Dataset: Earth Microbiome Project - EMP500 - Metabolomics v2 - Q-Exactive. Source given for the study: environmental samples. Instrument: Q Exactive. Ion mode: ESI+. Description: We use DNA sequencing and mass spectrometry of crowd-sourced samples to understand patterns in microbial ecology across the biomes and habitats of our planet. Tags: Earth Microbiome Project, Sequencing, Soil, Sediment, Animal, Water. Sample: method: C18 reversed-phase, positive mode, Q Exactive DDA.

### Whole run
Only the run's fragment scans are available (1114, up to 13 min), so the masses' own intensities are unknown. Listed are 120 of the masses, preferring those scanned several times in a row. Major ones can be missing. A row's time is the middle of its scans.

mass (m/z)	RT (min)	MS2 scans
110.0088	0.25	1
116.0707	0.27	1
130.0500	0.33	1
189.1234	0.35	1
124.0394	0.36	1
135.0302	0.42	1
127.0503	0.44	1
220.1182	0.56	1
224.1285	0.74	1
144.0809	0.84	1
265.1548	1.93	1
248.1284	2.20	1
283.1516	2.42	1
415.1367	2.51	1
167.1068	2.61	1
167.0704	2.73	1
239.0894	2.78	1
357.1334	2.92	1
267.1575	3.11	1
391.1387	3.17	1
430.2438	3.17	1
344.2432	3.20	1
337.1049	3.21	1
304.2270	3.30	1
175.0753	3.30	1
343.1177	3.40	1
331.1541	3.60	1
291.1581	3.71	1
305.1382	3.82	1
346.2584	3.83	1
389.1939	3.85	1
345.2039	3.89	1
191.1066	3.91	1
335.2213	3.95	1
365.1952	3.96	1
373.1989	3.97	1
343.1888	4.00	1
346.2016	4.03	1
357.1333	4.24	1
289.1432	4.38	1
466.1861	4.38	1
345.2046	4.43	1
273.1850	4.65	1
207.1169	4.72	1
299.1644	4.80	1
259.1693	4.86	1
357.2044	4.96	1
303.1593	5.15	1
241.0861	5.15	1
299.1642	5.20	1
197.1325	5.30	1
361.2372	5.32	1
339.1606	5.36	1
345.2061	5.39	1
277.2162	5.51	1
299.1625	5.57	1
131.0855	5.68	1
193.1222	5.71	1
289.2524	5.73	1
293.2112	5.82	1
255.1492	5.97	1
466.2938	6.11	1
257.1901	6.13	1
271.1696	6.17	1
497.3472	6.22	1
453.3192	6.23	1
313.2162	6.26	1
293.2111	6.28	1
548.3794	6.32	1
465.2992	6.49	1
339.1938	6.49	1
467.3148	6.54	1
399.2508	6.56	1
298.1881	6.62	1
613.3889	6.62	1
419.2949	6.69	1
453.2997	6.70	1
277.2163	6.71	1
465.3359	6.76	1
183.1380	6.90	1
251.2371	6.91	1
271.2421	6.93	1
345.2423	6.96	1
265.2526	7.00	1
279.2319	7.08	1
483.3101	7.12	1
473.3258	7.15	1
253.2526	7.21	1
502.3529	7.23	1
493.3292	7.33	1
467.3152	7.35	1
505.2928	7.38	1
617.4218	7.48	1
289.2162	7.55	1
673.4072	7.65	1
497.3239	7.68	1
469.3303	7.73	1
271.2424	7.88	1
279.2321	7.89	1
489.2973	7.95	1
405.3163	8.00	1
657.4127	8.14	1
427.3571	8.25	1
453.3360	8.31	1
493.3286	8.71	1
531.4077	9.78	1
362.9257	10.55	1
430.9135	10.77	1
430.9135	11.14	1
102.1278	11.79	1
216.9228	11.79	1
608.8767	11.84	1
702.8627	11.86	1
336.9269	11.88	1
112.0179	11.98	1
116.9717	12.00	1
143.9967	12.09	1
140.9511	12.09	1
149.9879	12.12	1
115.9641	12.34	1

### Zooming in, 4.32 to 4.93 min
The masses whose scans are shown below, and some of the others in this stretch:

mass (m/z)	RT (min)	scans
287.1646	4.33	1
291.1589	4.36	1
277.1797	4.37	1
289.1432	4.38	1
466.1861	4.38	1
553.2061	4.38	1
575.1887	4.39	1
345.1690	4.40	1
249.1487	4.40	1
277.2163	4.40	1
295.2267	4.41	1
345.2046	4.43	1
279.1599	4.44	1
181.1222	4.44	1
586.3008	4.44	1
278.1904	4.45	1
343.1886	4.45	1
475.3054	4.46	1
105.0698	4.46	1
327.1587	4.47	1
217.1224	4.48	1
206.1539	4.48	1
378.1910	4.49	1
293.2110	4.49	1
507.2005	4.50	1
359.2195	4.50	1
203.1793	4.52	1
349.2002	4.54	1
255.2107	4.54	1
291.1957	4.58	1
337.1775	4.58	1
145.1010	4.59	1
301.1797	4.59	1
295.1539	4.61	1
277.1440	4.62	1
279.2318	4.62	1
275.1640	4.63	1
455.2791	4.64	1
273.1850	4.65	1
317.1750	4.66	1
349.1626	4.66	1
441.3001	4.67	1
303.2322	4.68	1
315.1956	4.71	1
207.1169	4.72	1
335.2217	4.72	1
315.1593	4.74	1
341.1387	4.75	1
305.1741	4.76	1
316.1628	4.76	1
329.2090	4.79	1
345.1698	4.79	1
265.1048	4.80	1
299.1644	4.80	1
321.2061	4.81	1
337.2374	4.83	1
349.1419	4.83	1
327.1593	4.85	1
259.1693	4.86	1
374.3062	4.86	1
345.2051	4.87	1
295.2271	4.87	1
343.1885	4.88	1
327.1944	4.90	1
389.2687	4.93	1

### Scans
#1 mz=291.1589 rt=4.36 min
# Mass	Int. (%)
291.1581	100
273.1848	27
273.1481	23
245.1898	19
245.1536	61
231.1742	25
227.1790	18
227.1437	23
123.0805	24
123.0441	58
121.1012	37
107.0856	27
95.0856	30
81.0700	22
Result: Composition C17H23O4+; not identified further. Confidence 0.99.
Peaks: 81.0700 = C6H9+; 95.0856 = C7H11+; 107.0856 = C8H11+; 123.0441 = C7H7O2+; 123.0805 = C8H11O+; 227.1437 = C16H19O+ loss of CH2O2 + H2O; 245.1536 = C16H21O2+ loss of CH2O2; 273.1481 = C17H21O3+ loss of H2O; 291.1581 = C17H23O4+ precursor

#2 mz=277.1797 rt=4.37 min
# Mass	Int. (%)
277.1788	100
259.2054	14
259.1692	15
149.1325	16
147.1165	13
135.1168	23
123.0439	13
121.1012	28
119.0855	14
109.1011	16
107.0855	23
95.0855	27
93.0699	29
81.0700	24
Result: Composition C17H25O3+; not identified further. Another ion of the same compound would help confirm this. Confidence 0.98.
Peaks: 81.0700 = C6H9+; 93.0699 = C7H9+; 95.0855 = C7H11+; 107.0855 = C8H11+; 109.1011 = C8H13+; 119.0855 = C9H11+; 123.0439 = C7H7O2+; 149.1325 = C11H17+; 259.1692 = C17H23O2+ loss of H2O; 277.1788 = C17H25O3+ precursor

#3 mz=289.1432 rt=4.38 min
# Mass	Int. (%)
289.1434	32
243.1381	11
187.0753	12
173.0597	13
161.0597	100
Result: Composition C17H21O4+; not identified further. Confidence 1.00. Class: Prenol lipids.
Peaks: 161.0597 = C10H9O2+; 173.0597 = C11H9O2+; 187.0753 = C12H11O2+; 243.1381 = C16H19O2+ loss of CH2O2; 289.1434 = C17H21O4+ precursor

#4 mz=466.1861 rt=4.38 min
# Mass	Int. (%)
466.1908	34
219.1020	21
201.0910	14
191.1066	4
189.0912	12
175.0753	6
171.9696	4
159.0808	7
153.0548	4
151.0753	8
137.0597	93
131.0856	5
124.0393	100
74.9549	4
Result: Composition C26H28NO7+; not identified further. Confidence 0.99.
Peaks: 124.0393 = C6H6NO2+; 137.0597 = C8H9O2+; 151.0753 = C9H11O2+; 159.0808 = C11H11O+; 175.0753 = C11H11O2+; 189.0912 = C12H13O2+; 191.1066 = C12H15O2+; 201.0910 = C13H13O2+; 219.1020 = C13H15O3+; 466.1908 = C26H28NO7+ precursor

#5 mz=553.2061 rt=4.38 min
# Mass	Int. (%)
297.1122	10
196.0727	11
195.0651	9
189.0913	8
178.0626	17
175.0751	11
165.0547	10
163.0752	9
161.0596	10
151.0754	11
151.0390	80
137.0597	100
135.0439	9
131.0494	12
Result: Ion C30H33O10+, likely [M+H]+ of C30H32O10; structure open. Confidence 0.96.
Peaks: 131.0494 = C9H7O+; 135.0439 = C8H7O2+; 137.0597 = C8H9O2+; 151.0390 = C8H7O3+; 151.0754 = C9H11O2+; 161.0596 = C10H9O2+; 163.0752 = C10H11O2+; 165.0547 = C9H9O3+; 175.0751 = C11H11O2+; 178.0626 = C10H10O3+•; 189.0913 = C12H13O2+; 195.0651 = C10H11O4+; 196.0727 = C10H12O4+•; 297.1122 = C18H17O4+

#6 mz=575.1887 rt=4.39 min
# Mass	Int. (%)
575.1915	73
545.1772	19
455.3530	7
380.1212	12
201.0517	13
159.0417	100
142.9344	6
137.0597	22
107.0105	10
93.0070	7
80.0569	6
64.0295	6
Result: Elutes with scan 5, and the two masses fit one molecule, C30H32O10, as [M+H]+ there and [M+Na]+ here. That would make the ion C30H32NaO10+.
Peaks: 107.0105 = C4H4NaO2+; 137.0597 = C8H9O2+; 159.0417 = C8H8NaO2+; 201.0517 = C10H10NaO3+; 545.1772 = C29H30NaO9+ loss of CH2O; 575.1915 = C30H32NaO10+ precursor

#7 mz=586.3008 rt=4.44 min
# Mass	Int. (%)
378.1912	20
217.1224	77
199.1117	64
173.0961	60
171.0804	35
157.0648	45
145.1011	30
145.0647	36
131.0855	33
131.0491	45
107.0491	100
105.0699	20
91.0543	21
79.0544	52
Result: Tentative composition C32H44NO9+. Confidence 0.56.
Peaks: 79.0544 = C6H7+; 91.0543 = C7H7+; 105.0699 = C8H9+; 107.0491 = C7H7O+; 131.0491 = C9H7O+; 145.0647 = C10H9O+; 157.0648 = C11H9O+; 171.0804 = C12H11O+; 173.0961 = C12H13O+; 199.1117 = C14H15O+; 217.1224 = C14H17O2+; 378.1912 = C20H28NO6+

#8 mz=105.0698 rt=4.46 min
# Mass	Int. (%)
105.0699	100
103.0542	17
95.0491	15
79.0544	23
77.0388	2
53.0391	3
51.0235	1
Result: Composition C8H9+; not identified further. Possibly formed in the source.

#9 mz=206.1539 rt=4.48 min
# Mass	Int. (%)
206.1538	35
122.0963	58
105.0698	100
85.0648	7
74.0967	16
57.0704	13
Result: Ion C13H20NO+, likely [M+H]+ of C13H19NO; structure open. Confidence 0.98. Class: Fatty Acyls.
Peaks: 57.0704 = C4H9+; 74.0967 = C4H12N+; 85.0648 = C5H9O+; 105.0698 = C8H9+; 122.0963 = C8H12N+ loss of C5H8O; 206.1538 = C13H20NO+ precursor
Structure candidates for C13H19NO [M+H]+, most likely first: N-(2-phenylethyl)pentanamide, CCCCC(=O)NCCc1ccccc1, p=0.19; 3-methyl-n-(2-phenylethyl)butanamide, CC(C)CC(=O)NCCc1ccccc1, p=0.19; 2-Methylbutyric acid 2-phenylethylamide, CCC(C)C(=O)NCCc1ccccc1, p=0.03; none of these, p=0.59

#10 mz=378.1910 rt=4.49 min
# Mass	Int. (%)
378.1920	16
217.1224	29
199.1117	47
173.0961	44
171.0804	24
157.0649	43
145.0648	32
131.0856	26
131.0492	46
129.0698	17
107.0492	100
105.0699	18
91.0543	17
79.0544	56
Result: Level 4: C20H28NO6+.
Peaks: 79.0544 = C6H7+; 91.0543 = C7H7+; 105.0699 = C8H9+; 107.0492 = C7H7O+; 129.0698 = C10H9+; 131.0492 = C9H7O+; 145.0648 = C10H9O+; 157.0649 = C11H9O+; 171.0804 = C12H11O+; 173.0961 = C12H13O+; 199.1117 = C14H15O+; 217.1224 = C14H17O2+; 378.1920 = C20H28NO6+ precursor

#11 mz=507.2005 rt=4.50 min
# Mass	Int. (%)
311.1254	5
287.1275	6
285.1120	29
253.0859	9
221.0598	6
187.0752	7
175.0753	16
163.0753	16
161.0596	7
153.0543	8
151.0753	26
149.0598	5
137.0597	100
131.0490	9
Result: Ion C29H31O8+, likely [M+H]+ of C29H30O8; structure open. Confidence 0.93.
Peaks: 131.0490 = C9H7O+; 137.0597 = C8H9O2+; 149.0598 = C9H9O2+; 151.0753 = C9H11O2+; 153.0543 = C8H9O3+; 161.0596 = C10H9O2+; 163.0753 = C10H11O2+; 175.0753 = C11H11O2+; 187.0752 = C12H11O2+; 221.0598 = C15H9O2+; 253.0859 = C16H13O3+; 285.1120 = C17H17O4+; 287.1275 = C17H19O4+

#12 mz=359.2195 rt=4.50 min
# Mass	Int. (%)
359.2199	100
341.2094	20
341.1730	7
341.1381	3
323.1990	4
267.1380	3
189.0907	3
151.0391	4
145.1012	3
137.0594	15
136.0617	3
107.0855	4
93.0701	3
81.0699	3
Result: Ion C20H32NaO4+, likely [M+Na]+ of C20H32O4; structure open. Confidence 0.99.
Peaks: 81.0699 = C6H9+; 93.0701 = C7H9+; 107.0855 = C8H11+; 137.0594 = C8H9O2+; 151.0391 = C8H7O3+; 189.0907 = C12H13O2+; 341.2094 = C20H30NaO3+ loss of H2O; 359.2199 = C20H32NaO4+ precursor

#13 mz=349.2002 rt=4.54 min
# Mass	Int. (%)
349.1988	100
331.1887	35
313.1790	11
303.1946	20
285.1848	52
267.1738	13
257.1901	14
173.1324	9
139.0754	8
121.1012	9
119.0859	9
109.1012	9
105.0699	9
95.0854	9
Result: Mass differences fit H2O to 331.1887, 2 H2O to 313.1790, CH2O2 to 303.1946, CH2O2 + H2O to 285.1848. Fragments with one fitting formula: 139.0754 C8H11O2+, 119.0859 C9H11+, 109.1012 C8H13+, 105.0699 C8H9+, 95.0854 C7H11+.

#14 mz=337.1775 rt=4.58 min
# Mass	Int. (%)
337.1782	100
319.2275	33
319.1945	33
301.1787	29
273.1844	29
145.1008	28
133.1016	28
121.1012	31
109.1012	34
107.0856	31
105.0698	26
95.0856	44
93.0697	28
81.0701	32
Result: Tentative composition C20H26NaO3+. Confidence 0.66.
Peaks: 81.0701 = C6H9+; 93.0697 = C7H9+; 95.0856 = C7H11+; 105.0698 = C8H9+; 107.0856 = C8H11+; 109.1012 = C8H13+; 273.1844 = C18H25O2+ loss of C2HNaO; 337.1782 = C20H26NaO3+ precursor
Structure candidates for C20H26O3 [M+Na]+, most likely first: 4-Oxoretinoic acid, CC(C=CC1=C(C)C(=O)CCC1(C)C)=CC=CC(C)=CC(=O)O, p=0.26; none of these, p=0.74

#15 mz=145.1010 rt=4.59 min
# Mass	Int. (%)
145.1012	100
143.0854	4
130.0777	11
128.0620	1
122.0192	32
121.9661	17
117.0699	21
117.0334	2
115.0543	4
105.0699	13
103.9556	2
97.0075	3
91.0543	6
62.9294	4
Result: Composition C11H13+; not identified further. Possibly formed in the source.

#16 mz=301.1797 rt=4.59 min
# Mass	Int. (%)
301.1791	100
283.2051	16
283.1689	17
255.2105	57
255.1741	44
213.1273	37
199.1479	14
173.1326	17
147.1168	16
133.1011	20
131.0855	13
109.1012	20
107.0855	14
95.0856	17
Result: Composition C19H25O3+; not identified further. Confidence 1.00.
Peaks: 95.0856 = C7H11+; 107.0855 = C8H11+; 109.1012 = C8H13+; 199.1479 = C15H19+; 213.1273 = C15H17O+ loss of C4H8O2; 255.1741 = C18H23O+ loss of CH2O2; 283.1689 = C19H23O2+ loss of H2O; 301.1791 = C19H25O3+ precursor

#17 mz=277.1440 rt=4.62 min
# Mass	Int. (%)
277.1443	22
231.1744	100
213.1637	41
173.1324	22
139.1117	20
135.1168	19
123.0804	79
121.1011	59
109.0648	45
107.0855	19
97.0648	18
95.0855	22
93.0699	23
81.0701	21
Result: Composition C16H21O4+; not identified further. Confidence 0.99.
Peaks: 81.0701 = C6H9+; 93.0699 = C7H9+; 95.0855 = C7H11+; 97.0648 = C6H9O+; 107.0855 = C8H11+; 109.0648 = C7H9O+; 123.0804 = C8H11O+; 139.1117 = C9H15O+; 277.1443 = C16H21O4+ precursor

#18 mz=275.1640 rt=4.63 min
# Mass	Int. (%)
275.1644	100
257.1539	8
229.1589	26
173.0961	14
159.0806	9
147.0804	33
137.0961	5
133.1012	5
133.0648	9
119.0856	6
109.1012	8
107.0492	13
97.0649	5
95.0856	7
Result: [M+H]+ of C17H22O3; a weak lead is Podocarpic acid, CC1(C(=O)O)CCCC2(C)c3cc(O)ccc3CCC12 or something close to it. Confidence 0.51.
Peaks: 95.0856 = C7H11+; 97.0649 = C6H9O+; 107.0492 = C7H7O+; 109.1012 = C8H13+; 119.0856 = C9H11+; 133.0648 = C9H9O+; 137.0961 = C9H13O+; 147.0804 = C10H11O+; 159.0806 = C11H11O+; 173.0961 = C12H13O+; 229.1589 = C16H21O+ loss of CH2O2; 257.1539 = C17H21O2+ loss of H2O; 275.1644 = C17H23O3+ precursor
Structure candidates for C17H22O3 [M+H]+, most likely first: Podocarpic acid, CC1(C(=O)O)CCCC2(C)c3cc(O)ccc3CCC12, p=0.33; 13-Hydroxy-8,11,13-podocarpatrien-18-oic acid, CC1(C(=O)O)CCCC2(C)c3ccc(O)cc3CCC12, p=0.16; none of these, p=0.51

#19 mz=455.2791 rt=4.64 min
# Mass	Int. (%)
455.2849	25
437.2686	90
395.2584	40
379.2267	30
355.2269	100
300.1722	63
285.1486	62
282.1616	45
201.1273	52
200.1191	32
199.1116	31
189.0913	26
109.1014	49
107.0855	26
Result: Tentative composition C28H39O5+. Confidence 0.70.
Peaks: 107.0855 = C8H11+; 109.1014 = C8H13+; 189.0913 = C12H13O2+; 199.1116 = C14H15O+; 200.1191 = C14H16O+•; 201.1273 = C14H17O+; 282.1616 = C19H22O2+•; 285.1486 = C18H21O3+; 300.1722 = C19H24O3+•; 355.2269 = C23H31O3+; 379.2267 = C25H31O3+ loss of C3H8O2; 395.2584 = C26H35O3+ loss of C2H4O2; 437.2686 = C28H37O4+ loss of H2O

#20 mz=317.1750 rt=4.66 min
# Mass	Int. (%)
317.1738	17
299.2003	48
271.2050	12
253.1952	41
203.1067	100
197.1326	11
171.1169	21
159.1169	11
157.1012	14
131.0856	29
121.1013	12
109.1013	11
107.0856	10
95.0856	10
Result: Composition C19H25O4+; not identified further. A better scan would help confirm this. Confidence 0.98.
Peaks: 95.0856 = C7H11+; 107.0856 = C8H11+; 109.1013 = C8H13+; 197.1326 = C15H17+; 203.1067 = C13H15O2+; 317.1738 = C19H25O4+ precursor

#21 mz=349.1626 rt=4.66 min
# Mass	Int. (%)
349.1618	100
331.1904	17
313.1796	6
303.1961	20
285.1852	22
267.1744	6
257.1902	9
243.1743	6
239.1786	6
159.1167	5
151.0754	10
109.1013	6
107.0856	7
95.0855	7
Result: Fragments with one fitting formula: 151.0754 C9H11O2+, 109.1013 C8H13+, 107.0856 C8H11+, 95.0855 C7H11+.

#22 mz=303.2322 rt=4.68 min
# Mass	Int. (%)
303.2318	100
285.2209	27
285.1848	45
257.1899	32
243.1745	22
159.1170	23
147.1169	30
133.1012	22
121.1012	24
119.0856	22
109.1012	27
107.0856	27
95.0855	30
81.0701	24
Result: Composition C20H31O2+; not identified further. Confidence 1.00.
Peaks: 81.0701 = C6H9+; 95.0855 = C7H11+; 107.0856 = C8H11+; 109.1012 = C8H13+; 119.0856 = C9H11+; 243.1745 = C17H23O+ loss of C3H8O; 257.1899 = C18H25O+ loss of C2H6O; 285.2209 = C20H29O+ loss of H2O; 303.2318 = C20H31O2+ precursor

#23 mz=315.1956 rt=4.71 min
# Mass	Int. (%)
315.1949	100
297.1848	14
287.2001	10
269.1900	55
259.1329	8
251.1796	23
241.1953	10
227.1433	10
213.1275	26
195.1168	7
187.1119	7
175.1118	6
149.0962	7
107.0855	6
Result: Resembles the [M+H-H2O]+ spectrum of 7-hydroxy-1,4a-dimethyl-9-oxo-7-propan-2-yl-2,3,4,4b,5,6,10,10a-octahydrophenanthrene-1-carboxylic acid (CC(C)C1(O)C=C2C(=O)CC3C(C)(C(=O)O)CCCC3(C)C2CC1, m/z 317.2111); the precursor differs by -H2. Ion formula C20H27O3+. Treat the relationship as a lead only.
Peaks: 107.0855 = C8H11+; 149.0962 = C10H13O+; 175.1118 = C12H15O+; 187.1119 = C13H15O+; 195.1168 = C15H15+; 213.1275 = C15H17O+; 227.1433 = C16H19O+ loss of C4H8O2; 241.1953 = C18H25+ loss of C2H2O3; 251.1796 = C19H23+ loss of CH2O2 + H2O; 259.1329 = C16H19O3+ loss of C4H8; 269.1900 = C19H25O+ loss of CH2O2; 297.1848 = C20H25O2+ loss of H2O; 315.1949 = C20H27O3+ precursor

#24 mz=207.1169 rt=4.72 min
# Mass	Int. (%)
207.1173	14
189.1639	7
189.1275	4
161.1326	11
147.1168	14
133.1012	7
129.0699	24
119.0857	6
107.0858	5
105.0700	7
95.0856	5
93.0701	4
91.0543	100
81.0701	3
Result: Composition C16H15+; not identified further. Confidence 0.99.
Peaks: 91.0543 = C7H7+; 105.0700 = C8H9+; 107.0858 = C8H11+; 119.0857 = C9H11+ loss of C7H4; 129.0699 = C10H9+ loss of C6H6; 207.1173 = C16H15+ precursor

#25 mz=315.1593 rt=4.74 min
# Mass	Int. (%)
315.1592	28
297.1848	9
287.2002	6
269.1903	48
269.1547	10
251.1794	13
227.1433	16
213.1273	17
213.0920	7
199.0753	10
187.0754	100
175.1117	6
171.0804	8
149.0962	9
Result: Ion C19H23O4+, likely [M+H]+ of C19H22O4; structure open. Confidence 0.84.
Peaks: 149.0962 = C10H13O+; 171.0804 = C12H11O+; 175.1117 = C12H15O+; 187.0754 = C12H11O2+; 199.0753 = C13H11O2+; 213.0920 = C14H13O2+; 213.1273 = C15H17O+; 227.1433 = C16H19O+ loss of C3H4O3; 315.1592 = C19H23O4+ precursor
Structure candidates for C19H22O4 [M+H]+, most likely first: CC(=O)c1ccc2c(c1)C(=O)CC1C(C)(C(=O)O)CCCC21C, p=0.48; none of these, p=0.52

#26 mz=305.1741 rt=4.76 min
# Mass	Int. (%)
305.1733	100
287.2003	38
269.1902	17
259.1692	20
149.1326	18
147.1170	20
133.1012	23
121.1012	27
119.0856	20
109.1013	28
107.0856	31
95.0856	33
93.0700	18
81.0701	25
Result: Tentative composition C18H25O4+. A better scan would help confirm this. Confidence 0.85.
Peaks: 81.0701 = C6H9+; 93.0700 = C7H9+; 95.0856 = C7H11+; 107.0856 = C8H11+; 109.1013 = C8H13+; 119.0856 = C9H11+; 149.1326 = C11H17+; 259.1692 = C17H23O2+ loss of CH2O2; 305.1733 = C18H25O4+ precursor

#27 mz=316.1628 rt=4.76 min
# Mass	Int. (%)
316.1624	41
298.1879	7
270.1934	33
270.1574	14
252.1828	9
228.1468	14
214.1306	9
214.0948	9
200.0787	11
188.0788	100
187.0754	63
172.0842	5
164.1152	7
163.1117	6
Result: Composition C19H23O4+; not identified further. What was isolated is the M+1 isotope of that ion.

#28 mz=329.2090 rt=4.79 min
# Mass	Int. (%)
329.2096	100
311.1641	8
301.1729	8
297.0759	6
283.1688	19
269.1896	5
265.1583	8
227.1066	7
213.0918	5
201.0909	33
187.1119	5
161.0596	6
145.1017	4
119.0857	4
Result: Tentative composition C19H30NaO3+. Another ion of the same compound would help confirm this.

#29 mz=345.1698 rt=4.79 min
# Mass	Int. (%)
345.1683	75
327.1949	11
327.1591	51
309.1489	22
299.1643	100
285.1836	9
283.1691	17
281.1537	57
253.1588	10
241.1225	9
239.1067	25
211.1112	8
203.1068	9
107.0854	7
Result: Composition C20H25O5+; not identified further. Confidence 1.00.
Peaks: 107.0854 = C8H11+; 203.1068 = C13H15O2+; 211.1112 = C15H15O+; 239.1067 = C16H15O2+; 241.1225 = C16H17O2+; 253.1588 = C18H21O+ loss of C2H4O4; 281.1537 = C19H21O2+ loss of CH2O2 + H2O; 283.1691 = C19H23O2+ loss of CH2O3; 299.1643 = C19H23O3+ loss of CH2O2; 309.1489 = C20H21O3+ loss of 2 H2O; 327.1591 = C20H23O4+ loss of H2O; 345.1683 = C20H25O5+ precursor

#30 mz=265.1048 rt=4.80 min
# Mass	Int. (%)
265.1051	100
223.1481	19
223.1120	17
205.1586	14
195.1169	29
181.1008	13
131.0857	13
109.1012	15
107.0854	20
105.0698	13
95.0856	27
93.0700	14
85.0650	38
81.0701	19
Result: Ion C12H18NaO5+, likely [M+Na]+ of C12H18O5; structure open. A better scan would help confirm this. Confidence 0.82.
Peaks: 81.0701 = C6H9+; 85.0650 = C5H9O+; 93.0700 = C7H9+; 95.0856 = C7H11+; 105.0698 = C8H9+; 107.0854 = C8H11+; 109.1012 = C8H13+; 265.1051 = C12H18NaO5+ precursor

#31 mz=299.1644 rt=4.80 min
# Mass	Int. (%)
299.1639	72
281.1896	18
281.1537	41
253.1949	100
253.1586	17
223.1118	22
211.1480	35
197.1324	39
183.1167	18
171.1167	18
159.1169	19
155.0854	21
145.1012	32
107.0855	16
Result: Composition C19H23O3+; not identified further. Confidence 0.99.
Peaks: 107.0855 = C8H11+; 155.0854 = C12H11+; 183.1167 = C14H15+; 197.1324 = C15H17+; 211.1480 = C16H19+ loss of C3H4O3; 223.1118 = C16H15O+ loss of C3H8O2; 253.1586 = C18H21O+ loss of CH2O2; 281.1537 = C19H21O2+ loss of H2O; 299.1639 = C19H23O3+ precursor

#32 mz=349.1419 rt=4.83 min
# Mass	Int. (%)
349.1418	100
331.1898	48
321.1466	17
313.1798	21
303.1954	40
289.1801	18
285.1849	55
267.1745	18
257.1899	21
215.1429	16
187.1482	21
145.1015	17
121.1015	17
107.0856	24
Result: Tentative composition C20H22NaO4+. Another ion of the same compound would help confirm this. Confidence 0.87.
Peaks: 107.0856 = C8H11+; 187.1482 = C14H19+; 215.1429 = C15H19O+; 321.1466 = C19H22NaO3+ loss of CO; 349.1418 = C20H22NaO4+ precursor

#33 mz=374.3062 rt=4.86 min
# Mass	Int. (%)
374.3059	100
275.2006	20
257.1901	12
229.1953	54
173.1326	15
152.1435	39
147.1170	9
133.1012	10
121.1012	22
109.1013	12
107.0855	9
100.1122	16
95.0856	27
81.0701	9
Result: Tentative composition C24H40NO2+. Confidence 0.76.
Peaks: 81.0701 = C6H9+; 95.0856 = C7H11+; 100.1122 = C6H14N+; 107.0855 = C8H11+; 109.1013 = C8H13+; 152.1435 = C10H18N+; 229.1953 = C17H25+; 257.1901 = C18H25O+; 275.2006 = C18H27O2+ loss of C6H13N; 374.3059 = C24H40NO2+ precursor

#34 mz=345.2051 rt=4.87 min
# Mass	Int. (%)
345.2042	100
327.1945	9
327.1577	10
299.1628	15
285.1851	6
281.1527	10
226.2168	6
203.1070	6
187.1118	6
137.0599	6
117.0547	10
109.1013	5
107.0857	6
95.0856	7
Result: Mass differences fit H2O to 327.1945, C2H6O to 299.1628, C2H4O2 to 285.1851. Fragments with one fitting formula: 137.0599 C8H9O2+, 117.0547 C5H9O3+, 109.1013 C8H13+, 107.0857 C8H11+, 95.0856 C7H11+.

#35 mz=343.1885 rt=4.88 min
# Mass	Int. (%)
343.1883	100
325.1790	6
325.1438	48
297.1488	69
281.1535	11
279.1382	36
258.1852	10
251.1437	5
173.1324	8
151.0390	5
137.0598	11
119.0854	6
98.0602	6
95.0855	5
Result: Tentative composition C19H28NaO4+. Another ion of the same compound would help confirm this.

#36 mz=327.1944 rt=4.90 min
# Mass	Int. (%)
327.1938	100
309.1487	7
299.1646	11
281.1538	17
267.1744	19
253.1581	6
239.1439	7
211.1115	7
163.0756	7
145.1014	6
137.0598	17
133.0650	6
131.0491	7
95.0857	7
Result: Mass differences fit C2H4O2 to 267.1744. Fragments with one fitting formula: 137.0598 C8H9O2+, 95.0857 C7H11+.

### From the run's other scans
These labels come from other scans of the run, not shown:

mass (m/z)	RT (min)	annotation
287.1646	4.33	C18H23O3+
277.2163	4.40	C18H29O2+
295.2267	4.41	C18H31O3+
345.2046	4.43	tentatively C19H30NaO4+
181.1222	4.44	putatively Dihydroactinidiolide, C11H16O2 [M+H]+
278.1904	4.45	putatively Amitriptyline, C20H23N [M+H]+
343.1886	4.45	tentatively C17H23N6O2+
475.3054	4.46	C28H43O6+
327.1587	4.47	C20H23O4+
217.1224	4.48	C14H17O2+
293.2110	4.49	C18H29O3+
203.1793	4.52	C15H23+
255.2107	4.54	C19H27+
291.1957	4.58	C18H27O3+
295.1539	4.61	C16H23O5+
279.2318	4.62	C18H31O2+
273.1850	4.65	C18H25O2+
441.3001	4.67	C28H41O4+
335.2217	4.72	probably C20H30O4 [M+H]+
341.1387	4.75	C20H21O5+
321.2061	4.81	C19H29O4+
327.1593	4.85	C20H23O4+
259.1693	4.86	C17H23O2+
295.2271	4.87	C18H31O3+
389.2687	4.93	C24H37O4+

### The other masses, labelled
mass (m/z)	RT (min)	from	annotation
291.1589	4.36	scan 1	C17H23O4+
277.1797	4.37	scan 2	probably C17H25O3+
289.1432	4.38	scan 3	C17H21O4+
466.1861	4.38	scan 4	C26H28NO7+
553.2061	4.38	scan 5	probably C30H32O10 [M+H]+
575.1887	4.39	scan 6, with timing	probably [M+Na]+ of the molecule that gives 553.2061 (C30H32O10)
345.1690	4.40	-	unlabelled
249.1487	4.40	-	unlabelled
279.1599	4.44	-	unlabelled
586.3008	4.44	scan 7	tentatively C32H44NO9+
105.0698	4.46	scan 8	probably C8H9+
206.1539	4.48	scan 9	probably C13H19NO [M+H]+
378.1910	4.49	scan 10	C20H28NO6+
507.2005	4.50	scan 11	probably C29H30O8 [M+H]+
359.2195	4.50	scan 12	probably C20H32O4 [M+Na]+
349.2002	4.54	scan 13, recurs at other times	unlabelled (perhaps background, or a peak's tail)
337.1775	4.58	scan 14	tentatively C20H26NaO3+
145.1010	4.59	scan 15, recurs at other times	probably C11H13+ (perhaps background, or a peak's tail)
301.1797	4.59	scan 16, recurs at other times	C19H25O3+ (perhaps background, or a peak's tail)
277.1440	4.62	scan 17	C16H21O4+
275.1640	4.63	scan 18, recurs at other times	tentatively Podocarpic acid or an isomer, C17H22O3 [M+H]+ (perhaps background, or a peak's tail)
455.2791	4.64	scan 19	tentatively C28H39O5+
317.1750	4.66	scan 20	probably C19H25O4+
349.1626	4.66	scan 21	unlabelled
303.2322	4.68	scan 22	C20H31O2+
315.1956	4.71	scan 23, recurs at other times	C20H27O3+ (perhaps background, or a peak's tail)
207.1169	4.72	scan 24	C16H15+
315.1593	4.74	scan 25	probably C19H22O4 [M+H]+
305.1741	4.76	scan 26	tentatively C18H25O4+
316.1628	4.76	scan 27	perhaps an isotope peak of C19H23O4+
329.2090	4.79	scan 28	tentatively C19H30NaO3+
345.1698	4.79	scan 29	C20H25O5+
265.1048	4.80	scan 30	probably C12H18O5 [M+Na]+
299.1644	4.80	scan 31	C19H23O3+
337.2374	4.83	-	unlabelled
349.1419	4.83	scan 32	tentatively C20H22NaO4+
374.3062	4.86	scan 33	tentatively C24H40NO2+
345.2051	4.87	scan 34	unlabelled
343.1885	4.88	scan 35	tentatively C19H28NaO4+
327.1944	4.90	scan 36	unlabelled

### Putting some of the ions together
- At 4.38 min, 2 masses probably come from one molecule, C30H32O10: 553.2061 [M+H]+ and 575.1887 [M+Na]+.